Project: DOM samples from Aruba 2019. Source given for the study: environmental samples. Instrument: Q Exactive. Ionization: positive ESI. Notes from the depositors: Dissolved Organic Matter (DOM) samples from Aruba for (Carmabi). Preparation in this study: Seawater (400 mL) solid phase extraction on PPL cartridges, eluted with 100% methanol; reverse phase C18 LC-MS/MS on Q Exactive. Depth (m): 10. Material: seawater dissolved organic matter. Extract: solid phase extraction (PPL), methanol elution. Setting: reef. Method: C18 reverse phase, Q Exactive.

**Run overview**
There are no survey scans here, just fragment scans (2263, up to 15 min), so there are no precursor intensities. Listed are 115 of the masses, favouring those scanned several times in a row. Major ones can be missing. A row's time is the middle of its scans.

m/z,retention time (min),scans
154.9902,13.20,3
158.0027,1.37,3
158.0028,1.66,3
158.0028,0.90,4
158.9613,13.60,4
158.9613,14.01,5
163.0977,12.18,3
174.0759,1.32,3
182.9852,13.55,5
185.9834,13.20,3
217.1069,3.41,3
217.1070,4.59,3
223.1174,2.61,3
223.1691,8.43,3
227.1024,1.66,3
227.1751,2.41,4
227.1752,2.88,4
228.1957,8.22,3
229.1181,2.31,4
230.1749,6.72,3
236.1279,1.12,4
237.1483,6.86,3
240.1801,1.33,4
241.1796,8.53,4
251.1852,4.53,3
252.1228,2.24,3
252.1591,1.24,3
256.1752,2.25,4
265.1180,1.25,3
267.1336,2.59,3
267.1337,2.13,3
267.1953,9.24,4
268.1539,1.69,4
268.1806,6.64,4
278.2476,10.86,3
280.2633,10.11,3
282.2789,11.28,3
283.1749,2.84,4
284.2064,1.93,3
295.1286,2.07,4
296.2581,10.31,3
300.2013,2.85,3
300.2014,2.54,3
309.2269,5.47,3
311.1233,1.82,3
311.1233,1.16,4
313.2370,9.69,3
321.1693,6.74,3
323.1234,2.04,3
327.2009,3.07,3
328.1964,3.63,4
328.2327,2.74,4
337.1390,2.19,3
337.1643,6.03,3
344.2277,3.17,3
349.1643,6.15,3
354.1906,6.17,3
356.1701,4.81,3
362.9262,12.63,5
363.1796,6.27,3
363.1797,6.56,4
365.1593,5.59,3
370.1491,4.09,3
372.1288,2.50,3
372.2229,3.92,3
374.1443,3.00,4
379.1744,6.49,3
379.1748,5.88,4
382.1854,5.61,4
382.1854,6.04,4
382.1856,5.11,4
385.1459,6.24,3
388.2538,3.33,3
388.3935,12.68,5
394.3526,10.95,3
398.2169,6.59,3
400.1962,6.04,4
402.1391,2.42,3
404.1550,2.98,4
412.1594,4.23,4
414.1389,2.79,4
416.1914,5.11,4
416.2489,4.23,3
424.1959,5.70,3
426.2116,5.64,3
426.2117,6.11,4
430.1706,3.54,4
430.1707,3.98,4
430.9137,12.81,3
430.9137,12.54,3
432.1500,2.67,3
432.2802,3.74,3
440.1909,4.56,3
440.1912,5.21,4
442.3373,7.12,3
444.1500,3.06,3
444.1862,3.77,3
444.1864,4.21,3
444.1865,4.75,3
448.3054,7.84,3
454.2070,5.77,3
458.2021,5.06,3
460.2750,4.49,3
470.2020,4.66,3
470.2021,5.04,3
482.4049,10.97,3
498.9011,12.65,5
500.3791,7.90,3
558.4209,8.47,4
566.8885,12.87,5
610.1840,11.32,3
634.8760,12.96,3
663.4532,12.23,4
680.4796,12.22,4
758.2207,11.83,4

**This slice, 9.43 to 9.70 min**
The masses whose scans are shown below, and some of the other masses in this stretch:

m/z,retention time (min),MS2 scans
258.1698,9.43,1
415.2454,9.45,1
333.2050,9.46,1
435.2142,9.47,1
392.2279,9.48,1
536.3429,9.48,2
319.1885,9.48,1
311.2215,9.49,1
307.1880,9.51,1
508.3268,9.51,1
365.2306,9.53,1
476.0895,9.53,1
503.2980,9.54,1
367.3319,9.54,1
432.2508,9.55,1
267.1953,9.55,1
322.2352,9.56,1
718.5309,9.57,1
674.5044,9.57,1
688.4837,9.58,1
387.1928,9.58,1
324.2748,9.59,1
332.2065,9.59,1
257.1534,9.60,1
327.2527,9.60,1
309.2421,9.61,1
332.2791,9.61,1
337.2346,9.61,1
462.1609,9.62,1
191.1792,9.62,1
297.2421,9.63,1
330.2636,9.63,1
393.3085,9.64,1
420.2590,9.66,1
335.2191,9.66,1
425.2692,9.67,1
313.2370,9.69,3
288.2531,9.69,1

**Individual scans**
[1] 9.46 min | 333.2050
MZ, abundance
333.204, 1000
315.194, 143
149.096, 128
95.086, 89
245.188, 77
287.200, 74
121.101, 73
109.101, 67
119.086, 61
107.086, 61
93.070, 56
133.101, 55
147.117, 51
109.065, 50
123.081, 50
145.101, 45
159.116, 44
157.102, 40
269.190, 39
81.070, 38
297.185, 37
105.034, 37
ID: Losses from the precursor: H2O to 315.194, 2 H2O to 297.185, CH2O2 to 287.200, CH2O2 + H2O to 269.190. Small ions: 157.102 C12H13+, 149.096 C10H13O+, 147.117 C11H15+, 145.101 C11H13+, 133.101 C10H13+, 123.081 C8H11O+, 121.101 C9H13+, 119.086 C9H11+, 109.101 C8H13+, 109.065 C7H9O+, 95.086 C7H11+, 93.070 C7H9+, 81.070 C6H9+.

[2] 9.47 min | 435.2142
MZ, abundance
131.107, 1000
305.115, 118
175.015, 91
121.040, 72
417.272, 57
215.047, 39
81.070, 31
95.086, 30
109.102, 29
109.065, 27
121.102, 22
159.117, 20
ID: Candidate ion formulas, none certain: C25H32NaO5+ 0.11. Small ions: 131.107 C7H15O2+.

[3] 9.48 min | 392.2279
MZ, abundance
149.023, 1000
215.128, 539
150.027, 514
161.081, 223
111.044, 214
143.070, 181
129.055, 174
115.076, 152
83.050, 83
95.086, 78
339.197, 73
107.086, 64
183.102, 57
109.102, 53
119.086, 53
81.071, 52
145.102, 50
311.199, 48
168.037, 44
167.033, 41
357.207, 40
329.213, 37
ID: C18H34NO8+; most likely C18H30O8 as [M+NH4]+. No structure assigned. (p = 0.95).
Peaks:
- 81.071 = C6H9+
- 83.050 = C5H7O+
- 95.086 = C7H11+
- 107.086 = C8H11+
- 109.102 = C8H13+
- 111.044 = C6H7O2+
- 115.076 = C6H11O2+
- 119.086 = C9H11+
- 129.055 = C6H9O3+
- 143.070 = C7H11O3+
- 145.102 = C11H13+
- 149.023 = C8H5O3+
- 161.081 = C7H13O4+
- 167.033 = C8H7O4+
- 183.102 = C10H15O3+
- 215.128 = C11H19O4+

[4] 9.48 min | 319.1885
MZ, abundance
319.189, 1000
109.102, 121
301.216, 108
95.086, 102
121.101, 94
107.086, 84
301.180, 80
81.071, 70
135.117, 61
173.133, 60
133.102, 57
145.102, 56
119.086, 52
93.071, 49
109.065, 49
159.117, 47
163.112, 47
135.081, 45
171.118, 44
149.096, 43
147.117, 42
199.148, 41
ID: Tentative composition C17H28NaO4+. This ion alone may not settle the call. (p = 0.89).
Peaks:
- 81.071 = C6H9+
- 93.071 = C7H9+
- 95.086 = C7H11+
- 107.086 = C8H11+
- 109.065 = C7H9O+
- 109.102 = C8H13+
- 119.086 = C9H11+
- 121.101 = C9H13+
- 133.102 = C10H13+
- 135.081 = C9H11O+
- 135.117 = C10H15+
- 145.102 = C11H13+
- 147.117 = C11H15+
- 149.096 = C10H13O+
- 159.117 = C12H15+
- 163.112 = C11H15O+
- 171.118 = C13H15+
- 173.133 = C13H17+
- 199.148 = C15H19+
- 319.189 = C17H28NaO4+ (precursor)

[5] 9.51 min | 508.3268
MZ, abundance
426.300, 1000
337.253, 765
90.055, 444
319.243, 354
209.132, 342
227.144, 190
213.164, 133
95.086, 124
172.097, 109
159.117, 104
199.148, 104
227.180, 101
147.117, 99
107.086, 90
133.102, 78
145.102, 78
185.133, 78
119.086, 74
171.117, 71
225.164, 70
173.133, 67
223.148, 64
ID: C28H46NO7+; most likely C28H45NO7 as [M+H]+. No structure assigned. (p = 0.81). Class: Steroids and steroid derivatives.
Peaks:
- 90.055 = C3H8NO2+
- 95.086 = C7H11+
- 107.086 = C8H11+
- 119.086 = C9H11+
- 133.102 = C10H13+
- 145.102 = C11H13+
- 147.117 = C11H15+
- 159.117 = C12H15+
- 171.117 = C13H15+
- 172.097 = C8H14NO3+
- 173.133 = C13H17+
- 185.133 = C14H17+
- 199.148 = C15H19+
- 209.132 = C16H17+
- 213.164 = C16H21+
- 223.148 = C17H19+
- 225.164 = C17H21+
- 227.180 = C17H23+
- 426.300 = C27H40NO3+

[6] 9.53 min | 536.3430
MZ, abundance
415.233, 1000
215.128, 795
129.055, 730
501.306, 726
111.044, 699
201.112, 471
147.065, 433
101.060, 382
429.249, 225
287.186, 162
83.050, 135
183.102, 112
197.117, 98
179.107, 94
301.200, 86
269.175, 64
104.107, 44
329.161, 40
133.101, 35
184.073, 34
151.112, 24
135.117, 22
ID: C26H50NO10+; most likely C26H46O10 as [M+NH4]+. No structure assigned. (p = 0.96).
Peaks:
- 83.050 = C5H7O+
- 101.060 = C5H9O2+
- 111.044 = C6H7O2+
- 129.055 = C6H9O3+
- 147.065 = C6H11O4+
- 179.107 = C11H15O2+
- 183.102 = C10H15O3+
- 197.117 = C11H17O3+
- 201.112 = C10H17O4+
- 215.128 = C11H19O4+
- 269.175 = C15H25O4+
- 287.186 = C15H27O5+
- 301.200 = C16H29O5+
- 501.306 = C26H45O9+ loss of H2O + NH3

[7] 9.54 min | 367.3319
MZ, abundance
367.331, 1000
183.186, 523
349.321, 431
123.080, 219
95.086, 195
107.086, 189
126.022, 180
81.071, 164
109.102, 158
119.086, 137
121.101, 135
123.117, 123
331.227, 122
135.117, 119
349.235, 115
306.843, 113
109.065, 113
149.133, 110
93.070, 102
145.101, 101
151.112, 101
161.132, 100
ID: Tentative composition C22H43N2O2+. (p = 0.69).
Peaks:
- 81.071 = C6H9+
- 93.070 = C7H9+
- 95.086 = C7H11+
- 107.086 = C8H11+
- 109.065 = C7H9O+
- 109.102 = C8H13+
- 119.086 = C9H11+
- 121.101 = C9H13+
- 123.080 = C8H11O+
- 123.117 = C9H15+
- 135.117 = C10H15+
- 145.101 = C11H13+
- 149.133 = C11H17+
- 151.112 = C10H15O+
- 161.132 = C12H17+
- 183.186 = C11H23N2+
- 349.321 = C22H41N2O+ loss of H2O
- 367.331 = C22H43N2O2+ (precursor)

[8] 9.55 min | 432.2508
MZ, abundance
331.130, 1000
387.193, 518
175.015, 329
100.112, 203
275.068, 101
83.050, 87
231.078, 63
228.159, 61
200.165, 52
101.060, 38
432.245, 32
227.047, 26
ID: Candidate ion formulas, none certain: C21H39NO6P+ 0.38. Losses from the precursor: C2H7N to 387.193. Small ions: 100.112 C6H14N+.

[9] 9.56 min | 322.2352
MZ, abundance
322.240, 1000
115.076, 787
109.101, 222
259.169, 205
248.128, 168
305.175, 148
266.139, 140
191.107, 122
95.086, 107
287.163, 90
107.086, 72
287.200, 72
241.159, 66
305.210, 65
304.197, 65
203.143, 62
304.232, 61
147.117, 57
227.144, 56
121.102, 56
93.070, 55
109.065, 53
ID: Small ions: 121.102 C9H13+, 115.076 C6H11O2+, 109.101 C8H13+, 109.065 C7H9O+, 107.086 C8H11+, 93.070 C7H9+.

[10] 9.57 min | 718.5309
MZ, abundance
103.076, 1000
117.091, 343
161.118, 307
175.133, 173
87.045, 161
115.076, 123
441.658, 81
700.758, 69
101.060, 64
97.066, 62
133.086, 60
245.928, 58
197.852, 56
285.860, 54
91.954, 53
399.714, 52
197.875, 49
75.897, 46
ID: C35H76NO13+; most likely C35H72O13 as [M+NH4]+. No structure assigned. (p = 0.86).
Peaks:
- 87.045 = C4H7O2+
- 97.066 = C6H9O+
- 101.060 = C5H9O2+
- 103.076 = C5H11O2+
- 115.076 = C6H11O2+
- 117.091 = C6H13O2+
- 133.086 = C6H13O3+
- 161.118 = C8H17O3+
- 175.133 = C9H19O3+
Chance of each structure for C35H72O13 [M+NH4]+:
- 13% CC(O)COC(C)COC(C)COC(C)COC(C)COC(C)COC(C)COC(C)COC(C)COC(C)COC(C)COCCO (in silico)
- 5% CC(CO)OCC(C)OCC(C)OCC(C)OCC(C)OCC(C)OCC(C)OCC(C)OCC(C)OCC(C)OCC(C)OCCO (in silico)
- 82% not listed

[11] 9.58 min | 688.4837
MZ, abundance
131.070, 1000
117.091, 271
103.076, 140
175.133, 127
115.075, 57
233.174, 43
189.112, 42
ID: C33H70NO13+; most likely C33H66O13 as [M+NH4]+. No structure assigned. (p = 0.98).
Peaks:
- 103.076 = C5H11O2+
- 115.075 = C6H11O2+
- 117.091 = C6H13O2+
- 131.070 = C6H11O3+
- 175.133 = C9H19O3+
- 189.112 = C9H17O4+
- 233.174 = C12H25O4+
Chance of each structure for C33H66O13 [M+NH4]+:
- 12% CC(O)COC(C)COC(C)COC(C)COC(C)COC(C)COC(C)COC(C)COC(C)COC(C)COC(C)C(=O)O (in silico)
- 6% CC(O)COC(C)COC(C)COC(C)COC(C)COC(C)COC(C)COC(C)COC(C)COC(C)COCCC(=O)O
- 82% not listed

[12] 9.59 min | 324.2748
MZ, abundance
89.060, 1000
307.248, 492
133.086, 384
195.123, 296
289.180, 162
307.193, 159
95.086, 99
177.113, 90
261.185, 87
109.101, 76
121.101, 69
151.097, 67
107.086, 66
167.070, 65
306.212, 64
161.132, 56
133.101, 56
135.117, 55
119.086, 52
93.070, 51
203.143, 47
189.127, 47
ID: Losses from the precursor: NH3 to 307.248. Small ions: 151.097 C6H15O4+, 121.101 C9H13+, 119.086 C9H11+, 109.101 C8H13+, 107.086 C8H11+, 95.086 C7H11+, 93.070 C7H9+, 89.060 C4H9O2+.

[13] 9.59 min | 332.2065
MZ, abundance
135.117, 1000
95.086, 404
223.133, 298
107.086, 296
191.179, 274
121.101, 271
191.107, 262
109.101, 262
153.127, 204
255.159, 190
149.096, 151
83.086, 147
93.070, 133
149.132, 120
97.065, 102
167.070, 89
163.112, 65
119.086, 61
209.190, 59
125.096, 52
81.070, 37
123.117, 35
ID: C16H30NO6+; most likely C16H26O6 as [M+NH4]+. No structure assigned. (p = 1.00).
Peaks:
- 83.086 = C6H11+
- 93.070 = C7H9+
- 95.086 = C7H11+
- 97.065 = C6H9O+
- 107.086 = C8H11+
- 109.101 = C8H13+
- 119.086 = C9H11+
- 121.101 = C9H13+
- 125.096 = C8H13O+
- 135.117 = C10H15+
- 149.096 = C10H13O+
- 149.132 = C11H17+
- 153.127 = C10H17O+
- 163.112 = C11H15O+
- 167.070 = C9H11O3+
- 191.179 = C14H23+
- 209.190 = C14H25O+
- 223.133 = C13H19O3+
- 255.159 = C14H23O4+ loss of C2H7NO2

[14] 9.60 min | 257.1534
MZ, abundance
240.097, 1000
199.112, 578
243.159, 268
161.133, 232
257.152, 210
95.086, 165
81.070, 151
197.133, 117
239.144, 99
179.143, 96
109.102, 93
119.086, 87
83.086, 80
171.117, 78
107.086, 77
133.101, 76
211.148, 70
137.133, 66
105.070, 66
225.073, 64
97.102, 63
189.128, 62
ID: Composition C17H21O2+; not identified further.

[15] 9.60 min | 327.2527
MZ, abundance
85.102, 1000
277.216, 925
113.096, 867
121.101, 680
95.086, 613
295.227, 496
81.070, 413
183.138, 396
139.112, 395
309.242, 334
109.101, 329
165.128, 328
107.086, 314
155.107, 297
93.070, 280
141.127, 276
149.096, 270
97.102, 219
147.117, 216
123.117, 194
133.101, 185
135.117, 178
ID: C19H35O4+; most likely C19H34O4 as [M+H]+. No structure assigned. (p = 0.95). Class: Fatty Acyls.
Peaks:
- 81.070 = C6H9+
- 85.102 = C6H13+
- 93.070 = C7H9+
- 95.086 = C7H11+
- 97.102 = C7H13+
- 107.086 = C8H11+
- 109.101 = C8H13+
- 113.096 = C7H13O+
- 121.101 = C9H13+
- 123.117 = C9H15+
- 133.101 = C10H13+
- 135.117 = C10H15+
- 139.112 = C9H15O+
- 141.127 = C9H17O+
- 147.117 = C11H15+
- 149.096 = C10H13O+
- 155.107 = C9H15O2+
- 165.128 = C11H17O+
- 183.138 = C11H19O2+
- 277.216 = C18H29O2+
- 295.227 = C18H31O3+ loss of CH4O
- 309.242 = C19H33O3+ loss of H2O

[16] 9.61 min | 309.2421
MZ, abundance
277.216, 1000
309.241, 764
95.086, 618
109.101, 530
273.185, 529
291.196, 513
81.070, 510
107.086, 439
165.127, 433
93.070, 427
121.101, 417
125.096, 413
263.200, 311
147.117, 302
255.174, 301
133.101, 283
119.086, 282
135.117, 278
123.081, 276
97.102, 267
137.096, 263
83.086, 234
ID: Appears at about the same time as scan 15, and together they fit one molecule, C19H34O4, as [M+H]+ there and [M+H-H2O]+ here. That would make the ion C19H33O3+.
Peaks:
- 81.070 = C6H9+
- 83.086 = C6H11+
- 93.070 = C7H9+
- 95.086 = C7H11+
- 97.102 = C7H13+
- 107.086 = C8H11+
- 109.101 = C8H13+
- 119.086 = C9H11+
- 121.101 = C9H13+
- 123.081 = C8H11O+
- 125.096 = C8H13O+
- 133.101 = C10H13+
- 135.117 = C10H15+
- 137.096 = C9H13O+
- 147.117 = C11H15+
- 165.127 = C11H17O+
- 263.200 = C17H27O2+ loss of C2H6O
- 277.216 = C18H29O2+ loss of CH4O
- 309.241 = C19H33O3+ (precursor)

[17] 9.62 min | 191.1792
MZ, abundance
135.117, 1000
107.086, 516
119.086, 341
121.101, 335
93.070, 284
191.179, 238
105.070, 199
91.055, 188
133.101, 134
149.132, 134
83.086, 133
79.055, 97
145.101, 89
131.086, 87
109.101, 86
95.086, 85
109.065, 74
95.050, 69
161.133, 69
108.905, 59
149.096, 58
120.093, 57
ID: Composition C14H23+; not identified further. May be an in-source fragment. (p = 1.00).
Peaks:
- 79.055 = C6H7+
- 83.086 = C6H11+
- 91.055 = C7H7+
- 93.070 = C7H9+ loss of C7H14
- 95.086 = C7H11+ loss of C7H12
- 105.070 = C8H9+ loss of C6H14
- 107.086 = C8H11+ loss of C6H12
- 109.101 = C8H13+ loss of C6H10
- 119.086 = C9H11+ loss of C5H12
- 121.101 = C9H13+ loss of C5H10
- 133.101 = C10H13+ loss of C4H10
- 135.117 = C10H15+ loss of C4H8
- 149.132 = C11H17+ loss of C3H6
- 161.133 = C12H17+ loss of C2H6
- 191.179 = C14H23+ (precursor)

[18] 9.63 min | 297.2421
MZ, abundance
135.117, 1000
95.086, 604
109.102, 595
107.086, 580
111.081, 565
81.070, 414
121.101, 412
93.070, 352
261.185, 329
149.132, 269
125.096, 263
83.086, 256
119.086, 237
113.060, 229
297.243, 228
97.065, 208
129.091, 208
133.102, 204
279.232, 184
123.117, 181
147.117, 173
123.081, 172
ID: Composition C18H33O3+; not identified further. (p = 1.00).
Peaks:
- 81.070 = C6H9+
- 83.086 = C6H11+
- 93.070 = C7H9+
- 95.086 = C7H11+
- 97.065 = C6H9O+
- 107.086 = C8H11+
- 109.102 = C8H13+
- 111.081 = C7H11O+
- 113.060 = C6H9O2+
- 119.086 = C9H11+
- 121.101 = C9H13+
- 123.081 = C8H11O+
- 123.117 = C9H15+
- 125.096 = C8H13O+
- 129.091 = C7H13O2+
- 133.102 = C10H13+
- 135.117 = C10H15+
- 147.117 = C11H15+
- 149.132 = C11H17+
- 279.232 = C18H31O2+ loss of H2O
- 297.243 = C18H33O3+ (precursor)

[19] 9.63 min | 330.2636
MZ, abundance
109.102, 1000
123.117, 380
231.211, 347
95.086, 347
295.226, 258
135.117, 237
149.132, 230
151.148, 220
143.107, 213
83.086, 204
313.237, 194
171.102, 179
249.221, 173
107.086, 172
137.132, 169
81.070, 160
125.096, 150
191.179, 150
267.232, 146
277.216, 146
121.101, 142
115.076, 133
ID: Level 3: related to the [M+NH4]+ ion of Nephrosteranic acid, CCCCCCCCCCCC1OC(=O)C(C)C1C(=O)O, with +CH2 (+14.0157 Da). That gives C18H32O4 ([M+NH4]+). The link is tentative.
Peaks:
- 81.070 = C6H9+
- 83.086 = C6H11+
- 95.086 = C7H11+
- 107.086 = C8H11+
- 109.102 = C8H13+
- 121.101 = C9H13+
- 123.117 = C9H15+
- 135.117 = C10H15+
- 137.132 = C10H17+
- 149.132 = C11H17+
- 151.148 = C11H19+
- 231.211 = C17H27+
- 249.221 = C17H29O+
- 267.232 = C17H31O2+ loss of CH5NO2
- 277.216 = C18H29O2+ loss of 2 H2O + NH3
- 295.226 = C18H31O3+ loss of H2O + NH3
- 313.237 = C18H33O4+ loss of NH3

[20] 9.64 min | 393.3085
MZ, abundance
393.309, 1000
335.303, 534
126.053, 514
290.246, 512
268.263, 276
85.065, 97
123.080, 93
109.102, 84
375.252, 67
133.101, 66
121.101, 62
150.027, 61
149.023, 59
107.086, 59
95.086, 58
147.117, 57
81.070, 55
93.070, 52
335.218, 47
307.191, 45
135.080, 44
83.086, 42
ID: Tentatively Myristamidopropyl betaine, CCCCCCCCCCCCCC(=O)NCCC[N+](C)(C)CC(=O)[O-] or a related isomer (C21H42N2O3, [M+Na]+). (p = 0.67). Class: Carboxylic acids and derivatives.
Peaks:
- 81.070 = C6H9+
- 83.086 = C6H11+
- 85.065 = C5H9O+
- 93.070 = C7H9+
- 95.086 = C7H11+
- 107.086 = C8H11+
- 109.102 = C8H13+
- 121.101 = C9H13+
- 123.080 = C8H11O+
- 126.053 = C4H9NNaO2+
- 133.101 = C10H13+
- 135.080 = C9H11O+
- 147.117 = C11H15+
- 268.263 = C17H34NO+
- 290.246 = C17H33NNaO+
- 335.303 = C19H40N2NaO+ loss of C2H2O2
- 393.309 = C21H42N2NaO3+ (precursor)

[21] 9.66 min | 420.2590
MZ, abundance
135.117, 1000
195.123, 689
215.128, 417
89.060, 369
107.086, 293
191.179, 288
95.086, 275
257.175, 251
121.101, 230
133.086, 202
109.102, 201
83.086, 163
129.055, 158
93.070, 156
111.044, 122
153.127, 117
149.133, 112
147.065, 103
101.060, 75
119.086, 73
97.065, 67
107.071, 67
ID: Tentative composition C20H38NO8+. (p = 0.65).
Peaks:
- 83.086 = C6H11+
- 89.060 = C4H9O2+
- 93.070 = C7H9+
- 95.086 = C7H11+
- 97.065 = C6H9O+
- 101.060 = C5H9O2+
- 107.071 = C4H11O3+
- 107.086 = C8H11+
- 109.102 = C8H13+
- 111.044 = C6H7O2+
- 119.086 = C9H11+
- 121.101 = C9H13+
- 129.055 = C6H9O3+
- 133.086 = C6H13O3+
- 135.117 = C10H15+
- 147.065 = C6H11O4+
- 149.133 = C11H17+
- 153.127 = C10H17O+
- 191.179 = C14H23+
- 195.123 = C8H19O5+
- 215.128 = C11H19O4+
- 257.175 = C14H25O4+

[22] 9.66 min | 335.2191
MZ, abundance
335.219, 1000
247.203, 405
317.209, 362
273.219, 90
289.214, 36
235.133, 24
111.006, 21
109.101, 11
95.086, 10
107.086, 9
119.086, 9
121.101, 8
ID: Elutes with scan 19, and together they fit one molecule, C18H32O4, as [M+NH4]+ there and [M+Na]+ here. That would make the ion C18H32NaO4+.
Peaks:
- 111.006 = C3H4NaO3+
- 247.203 = C15H28NaO+ loss of C3H4O3
- 273.219 = C17H30NaO+ loss of CH2O3
- 289.214 = C17H30NaO2+ loss of CH2O2
- 317.209 = C18H30NaO3+ loss of H2O
- 335.219 = C18H32NaO4+ (precursor)

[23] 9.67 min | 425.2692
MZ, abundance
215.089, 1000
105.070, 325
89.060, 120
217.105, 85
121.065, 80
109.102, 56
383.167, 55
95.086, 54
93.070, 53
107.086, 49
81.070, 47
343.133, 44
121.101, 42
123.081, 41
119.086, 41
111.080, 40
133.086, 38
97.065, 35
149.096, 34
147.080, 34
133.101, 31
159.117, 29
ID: Small ions: 121.065 C8H9O+, 109.102 C8H13+, 105.070 C8H9+, 95.086 C7H11+, 93.070 C7H9+, 89.060 C4H9O2+.

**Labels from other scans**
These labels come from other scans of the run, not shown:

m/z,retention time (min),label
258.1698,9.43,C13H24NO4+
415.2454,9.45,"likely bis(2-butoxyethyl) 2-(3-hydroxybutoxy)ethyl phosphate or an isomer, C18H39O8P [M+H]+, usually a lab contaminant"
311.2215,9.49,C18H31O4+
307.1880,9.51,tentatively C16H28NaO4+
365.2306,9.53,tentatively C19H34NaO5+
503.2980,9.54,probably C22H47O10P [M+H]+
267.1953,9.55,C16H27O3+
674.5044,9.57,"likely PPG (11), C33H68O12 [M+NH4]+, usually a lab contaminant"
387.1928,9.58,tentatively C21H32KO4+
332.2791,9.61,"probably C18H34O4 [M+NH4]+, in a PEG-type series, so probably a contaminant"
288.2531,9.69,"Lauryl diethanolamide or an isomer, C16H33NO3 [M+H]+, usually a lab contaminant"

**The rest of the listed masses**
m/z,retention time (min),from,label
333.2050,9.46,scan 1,no label
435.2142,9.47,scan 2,no label
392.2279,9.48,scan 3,probably C18H30O8 [M+NH4]+
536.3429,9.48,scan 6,probably C26H46O10 [M+NH4]+
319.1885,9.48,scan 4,tentatively C17H28NaO4+
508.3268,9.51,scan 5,probably C28H45NO7 [M+H]+
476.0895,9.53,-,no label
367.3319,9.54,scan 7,tentatively C22H43N2O2+
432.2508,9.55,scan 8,no label
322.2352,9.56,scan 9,no label
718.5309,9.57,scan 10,probably C35H72O13 [M+NH4]+
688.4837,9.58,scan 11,probably C33H66O13 [M+NH4]+
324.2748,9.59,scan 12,no label
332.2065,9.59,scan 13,probably C16H26O6 [M+NH4]+
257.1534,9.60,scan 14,probably C17H21O2+
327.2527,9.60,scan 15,probably C19H34O4 [M+H]+
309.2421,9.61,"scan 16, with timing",probably [M+H-H2O]+ of the molecule that gives 327.2527 (C19H34O4)
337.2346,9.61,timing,"probably [M+Na]+ of the molecule that gives 332.2791 (C18H34O4), in a PEG-type series, so probably a contaminant"
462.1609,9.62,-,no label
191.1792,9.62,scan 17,C14H23+
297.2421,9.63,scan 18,C18H33O3+
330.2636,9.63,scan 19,probably C18H32O4 [M+NH4]+
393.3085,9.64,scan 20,"tentatively Myristamidopropyl betaine or an isomer, C21H42N2O3 [M+Na]+, usually a lab contaminant"
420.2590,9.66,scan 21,tentatively C20H38NO8+
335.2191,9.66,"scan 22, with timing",probably [M+Na]+ of the molecule that gives 330.2636 (C18H32O4)
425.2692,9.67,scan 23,no label
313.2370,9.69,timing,probably [M+H]+ of the molecule that gives 330.2636 (C18H32O4)

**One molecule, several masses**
- At 9.60 min, 2 masses probably come from one molecule, C19H34O4: 327.2527 [M+H]+ and 309.2421 [M+H-H2O]+.
- At 9.61 min, 2 masses probably come from one molecule, C18H34O4, in a PEG-type series, so probably a contaminant: 332.2791 [M+NH4]+ and 337.2346 [M+Na]+.
- At 9.63 min, 3 masses probably come from one molecule, C18H32O4: 330.2636 [M+NH4]+, 313.2370 [M+H]+ and 335.2191 [M+Na]+.